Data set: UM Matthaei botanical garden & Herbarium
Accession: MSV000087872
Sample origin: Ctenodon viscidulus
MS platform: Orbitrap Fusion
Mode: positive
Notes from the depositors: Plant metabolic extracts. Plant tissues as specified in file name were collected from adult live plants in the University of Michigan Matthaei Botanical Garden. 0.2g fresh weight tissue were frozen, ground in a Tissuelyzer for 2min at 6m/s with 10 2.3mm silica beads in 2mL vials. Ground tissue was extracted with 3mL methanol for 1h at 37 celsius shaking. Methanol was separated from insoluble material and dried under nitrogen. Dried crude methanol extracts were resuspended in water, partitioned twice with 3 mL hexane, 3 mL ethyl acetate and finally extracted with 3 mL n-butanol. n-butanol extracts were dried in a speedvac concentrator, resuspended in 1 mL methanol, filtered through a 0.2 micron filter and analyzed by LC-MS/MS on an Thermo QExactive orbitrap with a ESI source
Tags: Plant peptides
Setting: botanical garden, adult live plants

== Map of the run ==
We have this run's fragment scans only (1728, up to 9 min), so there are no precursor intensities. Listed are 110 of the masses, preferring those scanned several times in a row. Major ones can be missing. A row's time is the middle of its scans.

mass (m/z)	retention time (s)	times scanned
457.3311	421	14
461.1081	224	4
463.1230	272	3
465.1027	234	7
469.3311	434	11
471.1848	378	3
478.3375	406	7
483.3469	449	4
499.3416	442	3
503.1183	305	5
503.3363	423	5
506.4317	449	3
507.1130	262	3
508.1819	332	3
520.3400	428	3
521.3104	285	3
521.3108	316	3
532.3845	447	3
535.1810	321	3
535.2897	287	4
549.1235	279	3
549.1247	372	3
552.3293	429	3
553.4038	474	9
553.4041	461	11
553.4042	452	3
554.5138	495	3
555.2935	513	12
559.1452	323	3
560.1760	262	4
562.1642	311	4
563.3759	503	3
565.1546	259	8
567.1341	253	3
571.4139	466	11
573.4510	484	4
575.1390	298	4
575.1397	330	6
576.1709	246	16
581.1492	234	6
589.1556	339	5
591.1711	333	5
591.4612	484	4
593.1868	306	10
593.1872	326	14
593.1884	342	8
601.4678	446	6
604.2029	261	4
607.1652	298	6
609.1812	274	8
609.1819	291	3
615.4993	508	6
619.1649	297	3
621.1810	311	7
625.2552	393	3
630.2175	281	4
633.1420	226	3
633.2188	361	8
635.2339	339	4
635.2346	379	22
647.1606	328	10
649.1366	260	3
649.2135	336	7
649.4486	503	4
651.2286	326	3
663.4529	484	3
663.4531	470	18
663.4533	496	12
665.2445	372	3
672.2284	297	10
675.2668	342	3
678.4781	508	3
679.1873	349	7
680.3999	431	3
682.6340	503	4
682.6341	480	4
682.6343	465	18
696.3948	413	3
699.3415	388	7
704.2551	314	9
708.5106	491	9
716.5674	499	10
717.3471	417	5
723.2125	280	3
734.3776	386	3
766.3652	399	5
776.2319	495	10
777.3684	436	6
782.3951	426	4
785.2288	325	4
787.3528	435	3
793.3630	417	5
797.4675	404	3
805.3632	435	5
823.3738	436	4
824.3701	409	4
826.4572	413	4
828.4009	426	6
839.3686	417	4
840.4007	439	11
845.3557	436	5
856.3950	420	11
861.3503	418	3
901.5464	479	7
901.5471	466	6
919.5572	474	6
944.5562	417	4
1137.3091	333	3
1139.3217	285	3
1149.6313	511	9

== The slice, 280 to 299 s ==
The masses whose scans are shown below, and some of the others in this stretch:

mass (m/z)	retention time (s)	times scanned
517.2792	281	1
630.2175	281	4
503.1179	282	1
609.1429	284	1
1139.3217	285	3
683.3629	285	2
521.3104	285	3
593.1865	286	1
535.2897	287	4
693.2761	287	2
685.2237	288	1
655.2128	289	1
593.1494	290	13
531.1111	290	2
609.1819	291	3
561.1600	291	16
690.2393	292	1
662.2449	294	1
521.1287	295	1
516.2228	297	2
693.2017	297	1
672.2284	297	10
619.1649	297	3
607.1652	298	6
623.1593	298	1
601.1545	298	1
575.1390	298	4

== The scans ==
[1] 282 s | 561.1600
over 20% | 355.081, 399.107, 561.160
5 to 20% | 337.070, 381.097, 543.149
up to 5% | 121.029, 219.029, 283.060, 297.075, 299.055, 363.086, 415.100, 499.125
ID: Composition C27H29O13+; not identified further.
Peaks:
- 561.160: C27H29O13+ (precursor)
- 543.149: C27H27O12+ (H2O lost)
- 399.107: C21H19O8+ (C6H10O5 lost)
- 381.097: C21H17O7+ (C6H12O6 lost)
- 355.081: C19H15O7+
- 337.070: C19H13O6+
- 297.075: C17H13O5+

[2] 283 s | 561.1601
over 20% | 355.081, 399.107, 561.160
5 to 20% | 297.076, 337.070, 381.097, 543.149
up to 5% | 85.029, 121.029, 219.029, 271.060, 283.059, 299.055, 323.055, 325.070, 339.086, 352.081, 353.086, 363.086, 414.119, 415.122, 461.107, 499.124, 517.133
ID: Composition C27H29O13+; not identified further.
Peaks:
- 561.160: C27H29O13+ (precursor)
- 543.149: C27H27O12+ (H2O lost)
- 499.124: C25H23O11+ (C2H6O2 lost)
- 399.107: C21H19O8+ (C6H10O5 lost)
- 381.097: C21H17O7+ (C6H12O6 lost)
- 355.081: C19H15O7+
- 337.070: C19H13O6+
- 299.055: C16H11O6+
- 297.076: C17H13O5+

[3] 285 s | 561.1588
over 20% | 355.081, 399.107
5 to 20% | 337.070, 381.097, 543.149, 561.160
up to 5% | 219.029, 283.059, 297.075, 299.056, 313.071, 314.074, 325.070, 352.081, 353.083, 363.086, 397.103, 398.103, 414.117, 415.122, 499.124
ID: Composition C27H29O13+; not identified further.
Peaks:
- 561.160: C27H29O13+ (precursor)
- 543.149: C27H27O12+ (H2O lost)
- 415.122: C18H23O11+ (C9H6O2 lost)
- 399.107: C21H19O8+ (C6H10O5 lost)
- 381.097: C21H17O7+ (C6H12O6 lost)
- 355.081: C19H15O7+
- 337.070: C19H13O6+
- 297.075: C17H13O5+

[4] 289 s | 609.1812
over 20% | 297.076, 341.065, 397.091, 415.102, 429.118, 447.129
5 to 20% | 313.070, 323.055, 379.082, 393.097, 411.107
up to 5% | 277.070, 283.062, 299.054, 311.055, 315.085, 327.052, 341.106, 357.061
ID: Ion C28H33O15+, likely [M+H]+ of C28H32O15; structure open.
Peaks:
- 447.129: C22H23O10+ (C6H10O5 lost)
- 429.118: C22H21O9+ (C6H12O6 lost)
- 415.102: C21H19O9+ (C7H14O6 lost)
- 411.107: C22H19O8+ (C6H14O7 lost)
- 397.091: C21H17O8+
- 341.065: C18H13O7+
- 323.055: C18H11O6+
- 313.070: C17H13O6+
- 297.076: C17H13O5+

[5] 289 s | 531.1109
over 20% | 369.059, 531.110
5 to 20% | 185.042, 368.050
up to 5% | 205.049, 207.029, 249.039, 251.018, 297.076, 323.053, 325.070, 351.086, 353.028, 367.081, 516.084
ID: Likely Syringetin-3-O-glucoside, COc1cc(-c2oc3cc(O)cc(O)c3c(=O)c2OC2OC(CO)C(O)C(O)C2O)cc(OC)c1O or a close isomer (C23H24O13, [M+Na]+).
Candidates for C23H24O13 [M+Na]+, with the chance of each:
- Syringetin-3-O-glucoside, COc1cc(-c2oc3cc(O)cc(O)c3c(=O)c2OC2OC(CO)C(O)C(O)C2O)cc(OC)c1O 0.07
- eupatolitin 3-glucoside, COc1cc2oc(-c3ccc(O)c(O)c3)c(OC3OC(CO)C(O)C(O)C3O)c(=O)c2c(O)c1OC 0.04
- none of these 0.89
Peaks:
- 531.110: C23H24NaO13+ (precursor)
- 369.059: C17H14NaO8+ (C6H10O5 lost)
- 368.050: C17H13NaO8+•
- 297.076: C17H13O5+
- 249.039: C12H9O6+
- 185.042: C6H10NaO5+

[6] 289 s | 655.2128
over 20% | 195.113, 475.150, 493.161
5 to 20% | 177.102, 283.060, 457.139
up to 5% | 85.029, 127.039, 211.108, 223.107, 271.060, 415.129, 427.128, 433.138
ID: Losses from the precursor: C6H10O5 to 493.161, C6H12O6 to 475.150. Tentative formulas, best first: C32H35N2O13+, score 0.12.

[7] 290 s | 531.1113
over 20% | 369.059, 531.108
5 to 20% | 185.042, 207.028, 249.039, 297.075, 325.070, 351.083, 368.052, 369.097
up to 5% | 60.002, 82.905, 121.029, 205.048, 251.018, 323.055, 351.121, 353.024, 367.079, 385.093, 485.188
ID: Tentatively Syringetin-3-O-glucoside, COc1cc(-c2oc3cc(O)cc(O)c3c(=O)c2OC2OC(CO)C(O)C(O)C2O)cc(OC)c1O or a related isomer (C23H24O13, [M+Na]+).
Candidates for C23H24O13 [M+Na]+, with the chance of each:
- Syringetin-3-O-glucoside, COc1cc(-c2oc3cc(O)cc(O)c3c(=O)c2OC2OC(CO)C(O)C(O)C2O)cc(OC)c1O 0.19
- COc1cc2oc(-c3ccc(O)c(O)c3)c(OC)c(=O)c2c(O)c1OC1OC(CO)C(O)C(O)C1O 0.03
- Limocitrin 3-glucoside, COc1cc(-c2oc3c(OC)c(O)cc(O)c3c(=O)c2OC2OC(CO)C(O)C(O)C2O)ccc1O 0.03
- none of these 0.75
Peaks:
- 531.108: C23H24NaO13+ (precursor)
- 369.097: C20H17O7+ (C3H7NaO6 lost)
- 369.059: C17H14NaO8+ (C6H10O5 lost)
- 367.079: C18H16NaO7+ (C5H8O6 lost)
- 351.083: C18H16NaO6+ (C5H8O7 lost)
- 297.075: C17H13O5+
- 249.039: C12H9O6+
- 205.048: C9H10NaO4+
- 185.042: C6H10NaO5+

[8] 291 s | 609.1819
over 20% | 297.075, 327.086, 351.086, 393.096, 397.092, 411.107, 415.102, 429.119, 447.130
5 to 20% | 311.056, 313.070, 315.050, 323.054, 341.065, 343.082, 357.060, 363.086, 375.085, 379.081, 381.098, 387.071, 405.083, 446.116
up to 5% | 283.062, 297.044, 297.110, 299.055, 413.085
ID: Ion C28H33O15+, likely [M+H]+ of C28H32O15; structure open.
Peaks:
- 447.130: C22H23O10+ (C6H10O5 lost)
- 429.119: C22H21O9+ (C6H12O6 lost)
- 415.102: C21H19O9+ (C7H14O6 lost)
- 413.085: C21H17O9+ (C7H16O6 lost)
- 411.107: C22H19O8+ (C6H14O7 lost)
- 405.083: C19H17O10+
- 397.092: C21H17O8+
- 387.071: C19H15O9+
- 381.098: C21H17O7+
- 357.060: C18H13O8+
- 351.086: C20H15O6+
- 343.082: C18H15O7+
- 341.065: C18H13O7+
- 327.086: C18H15O6+
- 323.054: C18H11O6+
- 315.050: C16H11O7+
- 313.070: C17H13O6+
- 311.056: C17H11O6+
- 299.055: C16H11O6+
- 297.075: C17H13O5+

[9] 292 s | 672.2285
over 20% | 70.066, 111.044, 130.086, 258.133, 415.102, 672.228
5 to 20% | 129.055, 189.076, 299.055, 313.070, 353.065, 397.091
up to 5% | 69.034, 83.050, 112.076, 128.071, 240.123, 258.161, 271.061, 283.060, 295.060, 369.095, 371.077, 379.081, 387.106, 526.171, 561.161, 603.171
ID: By mass alone: 129.055 C6H9O3+, 111.044 C6H7O2+, 70.066 C4H8N+. Possible markers: 70.066 (proline immonium). Tentative formulas, best first: C33H38NO14+, score 0.49.

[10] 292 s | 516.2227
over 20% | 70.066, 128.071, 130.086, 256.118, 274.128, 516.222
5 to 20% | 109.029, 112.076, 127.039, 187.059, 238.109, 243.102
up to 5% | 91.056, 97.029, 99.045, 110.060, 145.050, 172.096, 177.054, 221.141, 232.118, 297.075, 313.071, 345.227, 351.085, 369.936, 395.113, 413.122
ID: Tentative formulas, best first: C27H34NO9+, score 0.79. Under C27H34NO9+: assigned ions: 413.122 C22H21O8+, 274.128 C12H20NO6+, 256.118 C12H18NO5+, 243.102 C15H15O3+, 238.109 C12H16NO4+, 127.039 C6H7O3+, 109.029 C6H5O2+.

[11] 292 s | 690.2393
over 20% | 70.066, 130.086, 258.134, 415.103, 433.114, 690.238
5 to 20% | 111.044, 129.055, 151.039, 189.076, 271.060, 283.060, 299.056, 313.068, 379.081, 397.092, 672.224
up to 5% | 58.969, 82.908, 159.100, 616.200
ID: By mass alone: 129.055 C6H9O3+, 111.044 C6H7O2+, 70.066 C4H8N+. Possible markers: 70.066 (proline immonium). Tentative formulas, best first: C31H41NNaO15+, score 0.11.

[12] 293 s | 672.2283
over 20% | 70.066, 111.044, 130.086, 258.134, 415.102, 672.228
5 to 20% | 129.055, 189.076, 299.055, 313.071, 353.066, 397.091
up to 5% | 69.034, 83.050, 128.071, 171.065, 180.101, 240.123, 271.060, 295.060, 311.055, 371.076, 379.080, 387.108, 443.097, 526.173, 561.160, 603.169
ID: By mass alone: 129.055 C6H9O3+, 111.044 C6H7O2+, 70.066 C4H8N+. Possible markers: 70.066 (proline immonium). Tentative formulas, best first: C33H38NO14+, score 0.49.

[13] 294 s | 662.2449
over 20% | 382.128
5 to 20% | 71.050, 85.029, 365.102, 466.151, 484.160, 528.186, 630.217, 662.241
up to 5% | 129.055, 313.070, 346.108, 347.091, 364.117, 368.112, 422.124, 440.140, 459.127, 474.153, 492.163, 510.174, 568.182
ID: Tentative formulas, best first: C32H40NO14+, score 0.71. The first would be C32H36O14 as [M+NH4]+. Under C32H40NO14+: assigned ions: 630.217 C31H36NO13+, 528.186 C27H30NO10+, 484.160 C25H26NO9+, 466.151 C25H24NO8+, 382.128 C21H20NO6+, 368.112 C20H18NO6+, 365.102 C21H17O6+, 85.029 C4H5O2+, 71.050 C4H7O+.

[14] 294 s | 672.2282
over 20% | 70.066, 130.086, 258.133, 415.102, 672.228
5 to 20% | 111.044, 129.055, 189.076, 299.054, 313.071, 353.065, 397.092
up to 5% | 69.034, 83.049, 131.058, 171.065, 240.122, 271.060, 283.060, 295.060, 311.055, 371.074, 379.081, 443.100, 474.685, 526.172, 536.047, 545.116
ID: By mass alone: 129.055 C6H9O3+, 111.044 C6H7O2+, 70.066 C4H8N+. Possible markers: 70.066 (proline immonium). Tentative formulas, best first: C33H38NO14+, score 0.37.

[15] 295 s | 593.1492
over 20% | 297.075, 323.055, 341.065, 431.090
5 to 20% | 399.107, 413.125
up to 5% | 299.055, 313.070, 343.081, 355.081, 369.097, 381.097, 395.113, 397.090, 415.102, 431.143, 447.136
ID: Ion formula probably C27H29O15+.
Peaks:
- 413.125: C22H21O8+ (C5H8O7 lost)
- 399.107: C21H19O8+ (C6H10O7 lost)
- 341.065: C18H13O7+
- 323.055: C18H11O6+
- 297.075: C17H13O5+

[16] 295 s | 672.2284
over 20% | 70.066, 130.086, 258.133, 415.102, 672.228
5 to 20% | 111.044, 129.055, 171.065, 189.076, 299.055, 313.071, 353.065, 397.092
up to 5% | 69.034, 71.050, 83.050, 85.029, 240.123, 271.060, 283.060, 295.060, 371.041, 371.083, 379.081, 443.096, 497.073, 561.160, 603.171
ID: By mass alone: 129.055 C6H9O3+, 111.044 C6H7O2+, 70.066 C4H8N+. Possible markers: 70.066 (proline immonium). Tentative formulas, best first: C33H38NO14+, score 0.49.

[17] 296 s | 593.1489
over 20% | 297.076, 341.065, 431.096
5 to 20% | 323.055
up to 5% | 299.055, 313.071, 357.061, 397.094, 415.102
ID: Ion formula probably C27H29O15+.
Peaks:
- 431.096: C21H19O10+ (C6H10O5 lost)
- 341.065: C18H13O7+
- 323.055: C18H11O6+
- 297.076: C17H13O5+

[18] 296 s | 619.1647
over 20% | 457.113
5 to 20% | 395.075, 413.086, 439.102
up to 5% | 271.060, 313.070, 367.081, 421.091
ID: Ion formula probably C27H32NaO15+. This scan alone may not settle the call.
Peaks:
- 439.102: C21H20NaO9+ (C6H12O6 lost)
- 395.075: C19H16NaO8+

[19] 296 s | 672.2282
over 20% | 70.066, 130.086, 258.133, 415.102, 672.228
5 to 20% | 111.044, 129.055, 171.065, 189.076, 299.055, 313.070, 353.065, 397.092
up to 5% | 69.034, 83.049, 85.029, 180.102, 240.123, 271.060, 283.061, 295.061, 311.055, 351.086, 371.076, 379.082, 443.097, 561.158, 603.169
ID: By mass alone: 111.044 C6H7O2+, 70.066 C4H8N+. Possible markers: 70.066 (proline immonium). Tentative formulas, best first: C33H38NO14+, score 0.49.

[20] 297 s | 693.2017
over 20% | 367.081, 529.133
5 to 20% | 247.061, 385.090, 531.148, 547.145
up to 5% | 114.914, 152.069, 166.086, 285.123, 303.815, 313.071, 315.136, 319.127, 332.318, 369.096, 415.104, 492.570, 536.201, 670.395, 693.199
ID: Ion formula probably C32H37O17+.
Peaks:
- 693.199: C32H37O17+ (precursor)
- 547.145: C26H27O13+ (C6H10O4 lost)
- 531.148: C26H27O12+ (C6H10O5 lost)
- 529.133: C26H25O12+ (C6H12O5 lost)
- 367.081: C20H15O7+
- 247.061: C13H11O5+

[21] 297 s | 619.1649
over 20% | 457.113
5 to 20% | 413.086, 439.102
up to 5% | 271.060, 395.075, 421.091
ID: Ion formula probably C27H32NaO15+. This scan alone may not settle the call.
Peaks:
- 439.102: C21H20NaO9+ (C6H12O6 lost)
- 395.075: C19H16NaO8+

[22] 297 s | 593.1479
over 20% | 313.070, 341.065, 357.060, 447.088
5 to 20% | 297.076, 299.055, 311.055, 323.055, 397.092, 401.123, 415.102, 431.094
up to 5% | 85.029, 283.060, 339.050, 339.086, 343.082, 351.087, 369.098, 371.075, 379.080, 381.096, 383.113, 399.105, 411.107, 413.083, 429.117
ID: Ion formula probably C27H29O15+.
Peaks:
- 415.102: C21H19O9+ (C6H10O6 lost)
- 401.123: C21H21O8+ (C6H8O7 lost)
- 397.092: C21H17O8+ (C6H12O7 lost)
- 383.113: C21H19O7+
- 357.060: C18H13O8+
- 341.065: C18H13O7+
- 323.055: C18H11O6+
- 313.070: C17H13O6+
- 311.055: C17H11O6+
- 299.055: C16H11O6+
- 297.076: C17H13O5+

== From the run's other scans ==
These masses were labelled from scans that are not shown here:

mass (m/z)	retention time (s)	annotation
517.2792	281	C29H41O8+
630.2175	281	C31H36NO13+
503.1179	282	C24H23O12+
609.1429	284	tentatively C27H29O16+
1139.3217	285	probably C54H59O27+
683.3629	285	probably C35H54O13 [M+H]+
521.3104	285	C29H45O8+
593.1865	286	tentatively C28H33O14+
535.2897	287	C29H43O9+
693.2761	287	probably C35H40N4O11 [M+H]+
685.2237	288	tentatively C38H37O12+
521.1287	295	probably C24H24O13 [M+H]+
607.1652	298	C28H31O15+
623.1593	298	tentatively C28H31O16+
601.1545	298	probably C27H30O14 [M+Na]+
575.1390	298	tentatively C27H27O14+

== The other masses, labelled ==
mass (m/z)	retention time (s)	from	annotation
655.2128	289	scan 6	unknown
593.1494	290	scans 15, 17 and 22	tentatively C27H29O15+
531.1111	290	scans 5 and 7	likely Syringetin-3-O-glucoside or an isomer, C23H24O13 [M+Na]+
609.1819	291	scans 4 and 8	probably C28H32O15 [M+H]+
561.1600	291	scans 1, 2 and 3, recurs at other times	C27H29O13+ (perhaps background, or a peak's tail)
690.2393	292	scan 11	unknown
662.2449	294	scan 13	unknown
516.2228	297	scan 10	unknown
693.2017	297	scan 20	tentatively C32H37O17+
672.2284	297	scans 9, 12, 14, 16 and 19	unknown
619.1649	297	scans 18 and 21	tentatively C27H32NaO15+